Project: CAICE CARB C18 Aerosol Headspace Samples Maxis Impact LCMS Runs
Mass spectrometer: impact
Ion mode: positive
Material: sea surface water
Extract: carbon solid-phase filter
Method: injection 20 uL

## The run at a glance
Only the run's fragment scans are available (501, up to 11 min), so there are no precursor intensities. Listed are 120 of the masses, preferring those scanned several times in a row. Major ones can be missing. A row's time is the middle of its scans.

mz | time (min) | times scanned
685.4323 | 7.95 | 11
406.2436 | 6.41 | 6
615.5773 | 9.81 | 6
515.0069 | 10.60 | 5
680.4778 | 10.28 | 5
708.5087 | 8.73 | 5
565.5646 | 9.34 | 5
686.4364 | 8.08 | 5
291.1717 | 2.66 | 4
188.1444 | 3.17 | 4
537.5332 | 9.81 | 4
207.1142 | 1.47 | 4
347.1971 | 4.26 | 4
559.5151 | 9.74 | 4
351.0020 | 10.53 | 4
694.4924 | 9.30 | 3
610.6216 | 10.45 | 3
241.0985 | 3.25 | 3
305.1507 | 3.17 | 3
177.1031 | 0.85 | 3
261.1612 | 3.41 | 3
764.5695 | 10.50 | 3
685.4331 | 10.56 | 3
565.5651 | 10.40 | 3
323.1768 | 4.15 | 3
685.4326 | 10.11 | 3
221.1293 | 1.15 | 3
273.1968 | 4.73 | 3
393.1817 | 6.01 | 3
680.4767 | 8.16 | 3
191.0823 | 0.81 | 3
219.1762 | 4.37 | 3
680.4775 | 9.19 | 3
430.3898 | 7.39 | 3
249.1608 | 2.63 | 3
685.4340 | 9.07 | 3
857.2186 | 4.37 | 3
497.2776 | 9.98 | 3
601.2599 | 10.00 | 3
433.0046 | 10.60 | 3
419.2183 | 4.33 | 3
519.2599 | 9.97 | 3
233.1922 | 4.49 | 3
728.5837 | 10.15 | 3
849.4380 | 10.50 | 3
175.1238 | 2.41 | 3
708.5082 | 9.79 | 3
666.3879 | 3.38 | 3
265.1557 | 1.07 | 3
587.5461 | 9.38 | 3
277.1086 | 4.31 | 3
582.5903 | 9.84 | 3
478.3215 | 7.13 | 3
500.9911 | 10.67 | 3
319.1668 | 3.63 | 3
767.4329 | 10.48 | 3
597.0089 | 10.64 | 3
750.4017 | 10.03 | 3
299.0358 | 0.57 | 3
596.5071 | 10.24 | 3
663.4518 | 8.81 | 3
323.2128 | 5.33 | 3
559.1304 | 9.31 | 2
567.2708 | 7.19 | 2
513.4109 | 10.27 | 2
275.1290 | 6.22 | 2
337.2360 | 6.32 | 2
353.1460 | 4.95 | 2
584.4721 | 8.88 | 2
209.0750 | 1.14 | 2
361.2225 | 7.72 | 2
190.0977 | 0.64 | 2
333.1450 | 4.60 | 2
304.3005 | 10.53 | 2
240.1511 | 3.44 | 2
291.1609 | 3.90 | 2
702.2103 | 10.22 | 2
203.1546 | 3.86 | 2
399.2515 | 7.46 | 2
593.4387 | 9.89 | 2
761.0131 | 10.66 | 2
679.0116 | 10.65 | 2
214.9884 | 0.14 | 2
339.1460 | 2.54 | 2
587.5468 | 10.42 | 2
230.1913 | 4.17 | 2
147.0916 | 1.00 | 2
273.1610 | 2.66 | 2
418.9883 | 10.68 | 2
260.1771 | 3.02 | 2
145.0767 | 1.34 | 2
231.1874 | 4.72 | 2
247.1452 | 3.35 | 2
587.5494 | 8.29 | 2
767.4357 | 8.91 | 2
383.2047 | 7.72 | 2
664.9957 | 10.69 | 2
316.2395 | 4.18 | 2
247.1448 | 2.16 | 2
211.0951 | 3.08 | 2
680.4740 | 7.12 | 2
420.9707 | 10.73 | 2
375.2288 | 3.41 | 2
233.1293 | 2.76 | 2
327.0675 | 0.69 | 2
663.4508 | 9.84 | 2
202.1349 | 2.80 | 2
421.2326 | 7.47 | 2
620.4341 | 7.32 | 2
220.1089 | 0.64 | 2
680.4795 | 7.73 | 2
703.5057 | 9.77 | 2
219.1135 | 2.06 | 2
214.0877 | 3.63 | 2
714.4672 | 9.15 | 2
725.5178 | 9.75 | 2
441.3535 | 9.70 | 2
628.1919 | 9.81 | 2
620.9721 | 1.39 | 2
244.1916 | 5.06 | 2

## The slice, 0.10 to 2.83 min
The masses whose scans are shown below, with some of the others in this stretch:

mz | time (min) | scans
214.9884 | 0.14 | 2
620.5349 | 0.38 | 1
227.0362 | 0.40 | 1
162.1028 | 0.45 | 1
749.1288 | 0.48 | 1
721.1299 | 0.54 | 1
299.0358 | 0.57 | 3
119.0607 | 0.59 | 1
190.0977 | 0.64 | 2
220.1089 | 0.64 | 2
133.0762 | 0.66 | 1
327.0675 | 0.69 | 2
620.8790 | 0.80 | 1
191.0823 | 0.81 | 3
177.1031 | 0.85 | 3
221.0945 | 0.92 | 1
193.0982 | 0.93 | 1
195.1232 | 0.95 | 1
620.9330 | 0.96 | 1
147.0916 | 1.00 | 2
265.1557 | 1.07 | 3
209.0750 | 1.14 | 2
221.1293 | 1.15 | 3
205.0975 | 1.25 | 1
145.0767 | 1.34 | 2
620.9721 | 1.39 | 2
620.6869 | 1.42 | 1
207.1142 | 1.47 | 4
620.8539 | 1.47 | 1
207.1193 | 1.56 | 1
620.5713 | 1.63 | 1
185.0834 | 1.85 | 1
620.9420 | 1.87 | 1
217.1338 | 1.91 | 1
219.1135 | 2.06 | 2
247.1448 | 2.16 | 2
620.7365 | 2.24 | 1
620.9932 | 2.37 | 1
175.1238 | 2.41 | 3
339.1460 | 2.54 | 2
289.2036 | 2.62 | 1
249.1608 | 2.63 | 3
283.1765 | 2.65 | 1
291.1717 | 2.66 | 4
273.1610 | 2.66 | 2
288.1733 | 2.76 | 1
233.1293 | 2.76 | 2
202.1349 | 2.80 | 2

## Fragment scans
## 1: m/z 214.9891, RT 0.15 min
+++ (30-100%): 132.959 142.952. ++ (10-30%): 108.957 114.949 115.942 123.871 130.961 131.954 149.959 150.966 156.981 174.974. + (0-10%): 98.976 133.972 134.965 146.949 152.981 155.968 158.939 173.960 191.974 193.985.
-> Reads as inorganic or metal-containing ion. A better scan would help confirm this. Estimated probability 0.78.

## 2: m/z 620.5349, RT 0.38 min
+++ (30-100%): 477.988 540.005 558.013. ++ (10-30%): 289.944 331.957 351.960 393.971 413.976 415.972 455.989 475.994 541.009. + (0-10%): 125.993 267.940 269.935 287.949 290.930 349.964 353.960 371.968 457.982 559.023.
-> Reads as inorganic or metal-containing ion. Estimated probability 0.80.

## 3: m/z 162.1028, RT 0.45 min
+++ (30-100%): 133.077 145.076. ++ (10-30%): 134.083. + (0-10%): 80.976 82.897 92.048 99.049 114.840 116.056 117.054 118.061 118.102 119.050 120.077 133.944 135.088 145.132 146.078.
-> C9H12N3+; most likely C9H11N3 as [M+H]+. No structure assigned. A better scan would help confirm this. Estimated probability 0.88.
Peak formulas, by exact mass:
- 145.076 C9H9N2+ loss of NH3
- 133.077 C8H9N2+ loss of CH3N
- 92.048 C6H6N+ loss of C3H6N2

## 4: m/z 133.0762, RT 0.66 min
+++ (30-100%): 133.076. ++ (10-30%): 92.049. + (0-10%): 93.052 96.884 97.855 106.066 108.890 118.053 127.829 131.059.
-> Composition C8H9N2+; not identified further. Estimated probability 1.00.
Peak formulas, by exact mass:
- 133.076 precursor
- 106.066 C7H8N+ loss of HCN
- 92.049 C6H6N+ loss of C2H3N

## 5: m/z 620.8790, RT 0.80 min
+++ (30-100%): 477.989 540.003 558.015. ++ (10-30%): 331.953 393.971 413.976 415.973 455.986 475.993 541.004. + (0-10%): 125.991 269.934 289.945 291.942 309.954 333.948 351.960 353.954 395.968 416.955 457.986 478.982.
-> Reads as inorganic or metal-containing ion. Estimated probability 0.80.

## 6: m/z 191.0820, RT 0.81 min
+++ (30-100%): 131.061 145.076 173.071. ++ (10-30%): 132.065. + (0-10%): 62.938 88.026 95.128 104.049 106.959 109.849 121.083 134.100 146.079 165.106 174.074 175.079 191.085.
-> [M+H]+, C10H10N2O2, O=C(O)CCc1nc2ccccc2[nH]1, Procodazole [level 2]. Compound class: Benzimidazoles.
Peak formulas, by exact mass:
- 173.071 C10H9N2O+ loss of H2O
- 145.076 C9H9N2+ loss of CH2O2
- 131.061 C8H7N2+ from *Cc1nc2ccccc2[nH]1
- 104.049 C7H6N+ loss of C3H5NO2

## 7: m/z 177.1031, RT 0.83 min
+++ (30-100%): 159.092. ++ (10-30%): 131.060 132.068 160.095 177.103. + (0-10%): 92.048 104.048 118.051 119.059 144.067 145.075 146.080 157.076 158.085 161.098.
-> C10H13N2O+; most likely C10H12N2O as [M+H]+. No structure assigned. A better scan would help confirm this. Estimated probability 0.73.
Peak formulas, by exact mass:
- 177.103 precursor
- 159.092 C10H11N2+ loss of H2O
- 145.075 C9H9N2+ loss of CH4O
- 131.060 C8H7N2+ loss of C2H6O
- 119.059 C7H7N2+ loss of C3H6O
Chance of each structure for C10H12N2O [M+H]+:
- 3-(1H-benzimidazol-2-yl)propan-1-ol, OCCCc1nc2ccccc2[nH]1: 0.32
- none of these: 0.68

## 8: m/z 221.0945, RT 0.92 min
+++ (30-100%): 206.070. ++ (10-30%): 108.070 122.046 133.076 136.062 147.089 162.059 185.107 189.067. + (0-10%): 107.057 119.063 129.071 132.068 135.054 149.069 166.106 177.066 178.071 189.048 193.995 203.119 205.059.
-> Candidate ion formulas, none certain: C8H17N2O3S+ 0.12. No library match.

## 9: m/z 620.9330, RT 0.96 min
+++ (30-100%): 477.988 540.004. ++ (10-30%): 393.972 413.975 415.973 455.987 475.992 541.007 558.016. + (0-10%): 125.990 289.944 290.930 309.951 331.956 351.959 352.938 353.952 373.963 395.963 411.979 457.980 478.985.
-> Reads as inorganic or metal-containing ion. Estimated probability 0.80.

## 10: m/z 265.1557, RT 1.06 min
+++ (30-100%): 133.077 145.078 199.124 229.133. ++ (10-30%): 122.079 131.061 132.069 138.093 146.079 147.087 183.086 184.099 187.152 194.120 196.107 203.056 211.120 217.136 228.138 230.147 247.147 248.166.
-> Precursor loses H2O to 247.147. Candidate ion formulas, none certain: C12H26O4P+ 0.75; C14H21N2O3+ 0.13. If right, neutral C12H25O4P, [M+H]+. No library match.

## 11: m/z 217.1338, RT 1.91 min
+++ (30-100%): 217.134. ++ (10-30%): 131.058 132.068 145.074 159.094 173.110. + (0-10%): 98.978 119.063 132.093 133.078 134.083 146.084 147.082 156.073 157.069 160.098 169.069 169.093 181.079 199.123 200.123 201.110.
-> C13H17N2O+; most likely C13H16N2O as [M+H]+. No structure assigned.

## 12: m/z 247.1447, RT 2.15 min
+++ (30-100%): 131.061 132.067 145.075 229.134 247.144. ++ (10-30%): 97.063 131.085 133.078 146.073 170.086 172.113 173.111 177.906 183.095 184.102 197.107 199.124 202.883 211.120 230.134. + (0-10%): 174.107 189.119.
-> Best ion formula, uncertain: C14H19N2O2+. Estimated probability 0.58.
Peak formulas, by exact mass:
- 247.144 precursor
- 229.134 C14H17N2O+ loss of H2O
- 199.124 C13H15N2+ loss of CH4O2
- 197.107 C13H13N2+
- 172.113 C12H14N+ loss of C2H5NO2
- 145.075 C9H9N2+
- 131.085 C10H11+
- 131.061 C8H7N2+
- 97.063 C6H9O+
Chance of each structure for C14H18N2O2 [M+H]+:
- 7-imidazo[1,5-a]pyridin-5-ylheptanoic acid, O=C(O)CCCCCCc1cccc2cncn12: 0.09
- 2-[2-(oxan-4-yl)-3H-benzimidazol-5-yl]ethanol, OCCc1ccc2nc(C3CCOCC3)[nH]c2c1: 0.03
- none of these: 0.88

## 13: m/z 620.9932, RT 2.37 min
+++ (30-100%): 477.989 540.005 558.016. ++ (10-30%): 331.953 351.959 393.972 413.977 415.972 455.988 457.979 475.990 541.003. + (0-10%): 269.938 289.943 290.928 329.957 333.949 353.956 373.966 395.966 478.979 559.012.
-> Reads as inorganic or metal-containing ion. Estimated probability 0.80.

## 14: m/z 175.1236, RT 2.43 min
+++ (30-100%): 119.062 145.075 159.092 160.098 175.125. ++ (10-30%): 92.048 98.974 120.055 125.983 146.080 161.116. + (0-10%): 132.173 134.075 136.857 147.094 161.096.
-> C11H15N2+; most likely C11H14N2 as [M+H]+. No structure assigned. Estimated probability 0.85.
Peak formulas, by exact mass:
- 175.125 precursor
- 159.092 C10H11N2+ loss of CH4
- 145.075 C9H9N2+ loss of C2H6
- 119.062 C7H7N2+ loss of C4H8
- 92.048 C6H6N+ loss of C5H9N
Chance of each structure for C11H14N2 [M+H]+:
- 2-tert-butyl-1H-benzimidazole, CC(C)(C)c1nc2ccccc2[nH]1: 0.20
- none of these: 0.80

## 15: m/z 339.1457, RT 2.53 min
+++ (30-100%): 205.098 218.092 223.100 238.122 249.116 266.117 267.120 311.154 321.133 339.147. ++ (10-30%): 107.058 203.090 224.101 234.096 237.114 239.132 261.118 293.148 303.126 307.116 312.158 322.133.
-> Reads as metal adduct ion. Estimated probability 0.53.

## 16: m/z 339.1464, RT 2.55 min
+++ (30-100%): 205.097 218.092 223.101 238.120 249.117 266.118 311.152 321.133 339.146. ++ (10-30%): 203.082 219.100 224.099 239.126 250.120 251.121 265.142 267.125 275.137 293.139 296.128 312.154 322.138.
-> Precursor loses CO to 311.152. Candidate ion formulas, none certain: C17H24ClN2O3+ 0.34. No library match.

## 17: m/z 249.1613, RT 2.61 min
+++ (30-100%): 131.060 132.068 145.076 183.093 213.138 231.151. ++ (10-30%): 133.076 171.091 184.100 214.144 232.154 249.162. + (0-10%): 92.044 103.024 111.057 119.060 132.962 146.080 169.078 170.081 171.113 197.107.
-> Best ion formula, uncertain: C14H21N2O2+. This ion alone may not settle the call. Estimated probability 0.54.
Peak formulas, by exact mass:
- 249.162 precursor
- 231.151 C14H19N2O+ loss of H2O
- 213.138 C14H17N2+ loss of 2 H2O
- 197.107 C13H13N2+
- 183.093 C12H11N2+
- 171.113 C8H15N2O2+ loss of C6H6
- 171.091 C11H11N2+
- 169.078 C11H9N2+
- 145.076 C9H9N2+
- 133.076 C8H9N2+
- 131.060 C8H7N2+
- 119.060 C7H7N2+
- 111.057 C5H7N2O+

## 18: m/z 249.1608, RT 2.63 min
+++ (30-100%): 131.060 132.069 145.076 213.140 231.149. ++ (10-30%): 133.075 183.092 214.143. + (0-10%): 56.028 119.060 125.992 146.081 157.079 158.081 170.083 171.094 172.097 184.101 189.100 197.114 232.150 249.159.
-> Precursor loses H2O to 231.149, 2 H2O to 213.140. Candidate ion formulas, none certain: C12H26O3P+ 0.65; C14H21N2O2+ 0.18. If right, neutral C12H25O3P, [M+H]+. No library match.

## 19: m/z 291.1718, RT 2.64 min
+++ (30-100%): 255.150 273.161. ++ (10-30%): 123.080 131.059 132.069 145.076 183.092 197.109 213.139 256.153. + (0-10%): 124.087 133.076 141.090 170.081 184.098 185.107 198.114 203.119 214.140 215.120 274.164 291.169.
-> C16H23N2O3+; most likely C16H22N2O3 as [M+H]+. No structure assigned. Estimated probability 0.86.
Peak formulas, by exact mass:
- 291.169 precursor
- 273.161 C16H21N2O2+ loss of H2O
- 255.150 C16H19N2O+ loss of 2 H2O
- 215.120 C13H15N2O+ loss of C3H8O2
- 213.139 C14H17N2+ loss of C2H6O3
- 203.119 C12H15N2O+ loss of C4H8O2
- 198.114 C10H16NO3+ loss of C6H7N
- 197.109 C13H13N2+
- 185.107 C12H13N2+
- 170.081 C8H12NO3+
- 145.076 C9H9N2+
- 141.090 C8H13O2+
- 133.076 C8H9N2+
- 131.059 C8H7N2+
- 123.080 C8H11O+

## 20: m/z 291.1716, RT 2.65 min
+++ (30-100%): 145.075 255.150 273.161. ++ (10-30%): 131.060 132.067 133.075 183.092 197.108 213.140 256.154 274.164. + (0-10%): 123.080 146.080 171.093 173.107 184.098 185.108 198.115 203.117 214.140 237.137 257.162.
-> C16H23N2O3+; most likely C16H22N2O3 as [M+H]+. No structure assigned. Estimated probability 0.86.
Peak formulas, by exact mass:
- 273.161 C16H21N2O2+ loss of H2O
- 255.150 C16H19N2O+ loss of 2 H2O
- 237.137 C16H17N2+ loss of 3 H2O
- 213.140 C14H17N2+ loss of C2H6O3
- 203.117 C12H15N2O+ loss of C4H8O2
- 197.108 C13H13N2+
- 185.108 C12H13N2+
- 173.107 C11H13N2+
- 171.093 C11H11N2+
- 145.075 C9H9N2+
- 133.075 C8H9N2+
- 132.067 C5H10NO3+
- 131.060 C8H7N2+
- 123.080 C8H11O+

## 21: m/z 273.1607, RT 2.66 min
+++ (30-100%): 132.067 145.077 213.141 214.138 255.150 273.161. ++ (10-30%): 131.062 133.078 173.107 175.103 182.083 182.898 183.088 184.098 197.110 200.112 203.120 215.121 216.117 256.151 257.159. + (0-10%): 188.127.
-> Elutes with scan 19, and together they fit one molecule, C16H22N2O3, as [M+H]+ there and [M+H-H2O]+ here. Without that clue: Precursor loses H2O to 255.150, C2H4O2 to 213.141. Candidate ion formulas, none certain: C13H25N2O2S+ 0.37. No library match.

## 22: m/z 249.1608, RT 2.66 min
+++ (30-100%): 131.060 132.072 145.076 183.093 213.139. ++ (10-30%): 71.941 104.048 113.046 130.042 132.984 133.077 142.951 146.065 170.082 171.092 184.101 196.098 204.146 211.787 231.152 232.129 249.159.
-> Best ion formula, uncertain: C14H21N2O2+. This ion alone may not settle the call. Estimated probability 0.63.
Peak formulas, by exact mass:
- 249.159 precursor
- 231.152 C14H19N2O+ loss of H2O
- 213.139 C14H17N2+ loss of 2 H2O
- 183.093 C12H11N2+
- 171.092 C11H11N2+
- 145.076 C9H9N2+
- 131.060 C8H7N2+
- 104.048 C7H6N+

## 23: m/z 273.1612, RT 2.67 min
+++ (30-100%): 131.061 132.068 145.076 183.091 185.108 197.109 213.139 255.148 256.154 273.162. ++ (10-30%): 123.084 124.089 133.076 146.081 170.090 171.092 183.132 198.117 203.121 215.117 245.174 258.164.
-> Elutes with scan 19, and the two masses fit one molecule, C16H22N2O3, as [M+H]+ there and [M+H-H2O]+ here. From this scan alone: Precursor loses C2H4O2 to 213.139. Candidate ion formulas, none certain: C16H21N2O2+ 0.61. If right, neutral C16H20N2O2, [M+H]+. If C16H21N2O2+: assigned product ions: 255.148 C16H19N2O+, 215.117 C13H15N2O+, 213.139 C14H17N2+, 197.109 C13H13N2+, 185.108 C12H13N2+, 183.091 C12H11N2+, 171.092 C11H11N2+, 145.076 C9H9N2+, 133.076 C8H9N2+, 131.061 C8H7N2+. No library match.

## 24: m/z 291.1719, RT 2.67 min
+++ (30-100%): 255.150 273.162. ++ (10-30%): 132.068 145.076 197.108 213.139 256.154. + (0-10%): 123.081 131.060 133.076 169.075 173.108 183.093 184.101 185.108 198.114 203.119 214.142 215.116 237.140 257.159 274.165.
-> C16H23N2O3+; most likely C16H22N2O3 as [M+H]+. No structure assigned. Estimated probability 0.86.
Peak formulas, by exact mass:
- 273.162 C16H21N2O2+ loss of H2O
- 255.150 C16H19N2O+ loss of 2 H2O
- 237.140 C16H17N2+ loss of 3 H2O
- 213.139 C14H17N2+ loss of C2H6O3
- 203.119 C12H15N2O+ loss of C4H8O2
- 198.114 C10H16NO3+ loss of C6H7N
- 197.108 C13H13N2+
- 185.108 C12H13N2+
- 173.108 C11H13N2+
- 145.076 C9H9N2+
- 133.076 C8H9N2+
- 131.060 C8H7N2+
- 123.081 C8H11O+

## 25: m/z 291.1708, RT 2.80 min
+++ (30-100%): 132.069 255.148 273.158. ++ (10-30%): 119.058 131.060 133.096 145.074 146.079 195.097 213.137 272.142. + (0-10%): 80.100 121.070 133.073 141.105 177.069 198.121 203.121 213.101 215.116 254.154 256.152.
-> Best ion formula, uncertain: C16H23N2O3+. A better scan would help confirm this. Estimated probability 0.81.
Peak formulas, by exact mass:
- 273.158 C16H21N2O2+ loss of H2O
- 255.148 C16H19N2O+ loss of 2 H2O
- 215.116 C13H15N2O+ loss of C3H8O2
- 213.137 C14H17N2+ loss of C2H6O3
- 213.101 C13H13N2O+
- 177.069 C14H9+
- 133.096 C5H13N2O2+
- 131.060 C8H7N2+

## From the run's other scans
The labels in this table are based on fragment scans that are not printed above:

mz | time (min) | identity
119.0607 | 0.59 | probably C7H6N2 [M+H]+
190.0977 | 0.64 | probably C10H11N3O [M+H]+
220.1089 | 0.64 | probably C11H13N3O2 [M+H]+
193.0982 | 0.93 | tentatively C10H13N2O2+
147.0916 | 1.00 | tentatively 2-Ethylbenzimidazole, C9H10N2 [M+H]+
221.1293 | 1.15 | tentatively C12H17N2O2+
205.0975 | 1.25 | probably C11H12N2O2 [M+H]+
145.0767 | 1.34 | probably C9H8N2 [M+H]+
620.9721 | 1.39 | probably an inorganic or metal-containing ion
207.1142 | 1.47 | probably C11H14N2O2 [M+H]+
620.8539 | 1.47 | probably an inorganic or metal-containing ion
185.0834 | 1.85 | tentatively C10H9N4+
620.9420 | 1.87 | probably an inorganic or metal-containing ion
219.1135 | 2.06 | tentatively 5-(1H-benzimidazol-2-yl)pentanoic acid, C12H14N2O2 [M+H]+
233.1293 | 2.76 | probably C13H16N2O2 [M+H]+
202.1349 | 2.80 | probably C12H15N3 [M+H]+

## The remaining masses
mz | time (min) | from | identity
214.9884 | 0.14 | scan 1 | probably an inorganic or metal-containing ion
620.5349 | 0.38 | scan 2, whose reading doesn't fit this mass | not assigned
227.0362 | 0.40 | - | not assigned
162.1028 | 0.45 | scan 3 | probably C9H11N3 [M+H]+
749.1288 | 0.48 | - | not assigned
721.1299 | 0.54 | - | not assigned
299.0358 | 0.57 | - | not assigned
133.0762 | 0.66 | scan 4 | C8H9N2+
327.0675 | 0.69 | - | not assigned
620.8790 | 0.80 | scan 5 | probably an inorganic or metal-containing ion
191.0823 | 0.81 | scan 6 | putatively Procodazole, C10H10N2O2 [M+H]+
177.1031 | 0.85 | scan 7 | probably C10H12N2O [M+H]+
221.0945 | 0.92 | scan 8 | not assigned
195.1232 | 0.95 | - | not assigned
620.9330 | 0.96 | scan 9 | probably an inorganic or metal-containing ion
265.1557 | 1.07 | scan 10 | not assigned
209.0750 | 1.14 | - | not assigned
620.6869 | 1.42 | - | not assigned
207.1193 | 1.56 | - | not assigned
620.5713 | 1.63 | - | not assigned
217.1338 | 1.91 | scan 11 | probably C13H16N2O [M+H]+
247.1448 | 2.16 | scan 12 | tentatively C14H19N2O2+
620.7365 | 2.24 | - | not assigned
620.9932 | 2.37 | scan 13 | probably an inorganic or metal-containing ion
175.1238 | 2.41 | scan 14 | probably C11H14N2 [M+H]+
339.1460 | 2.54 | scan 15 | probably a metal adduct ion
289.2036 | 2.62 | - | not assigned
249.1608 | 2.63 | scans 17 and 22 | tentatively C14H21N2O2+
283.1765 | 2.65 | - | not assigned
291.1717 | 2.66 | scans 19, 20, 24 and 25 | probably C16H22N2O3 [M+H]+
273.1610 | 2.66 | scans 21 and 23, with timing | probably [M+H-H2O]+ of the molecule that gives 291.1717 (C16H22N2O3)
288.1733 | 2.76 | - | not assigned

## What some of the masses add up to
- At 2.66 min, 2 masses probably come from one molecule, C16H22N2O3: 291.1717 [M+H]+ and 273.1610 [M+H-H2O]+.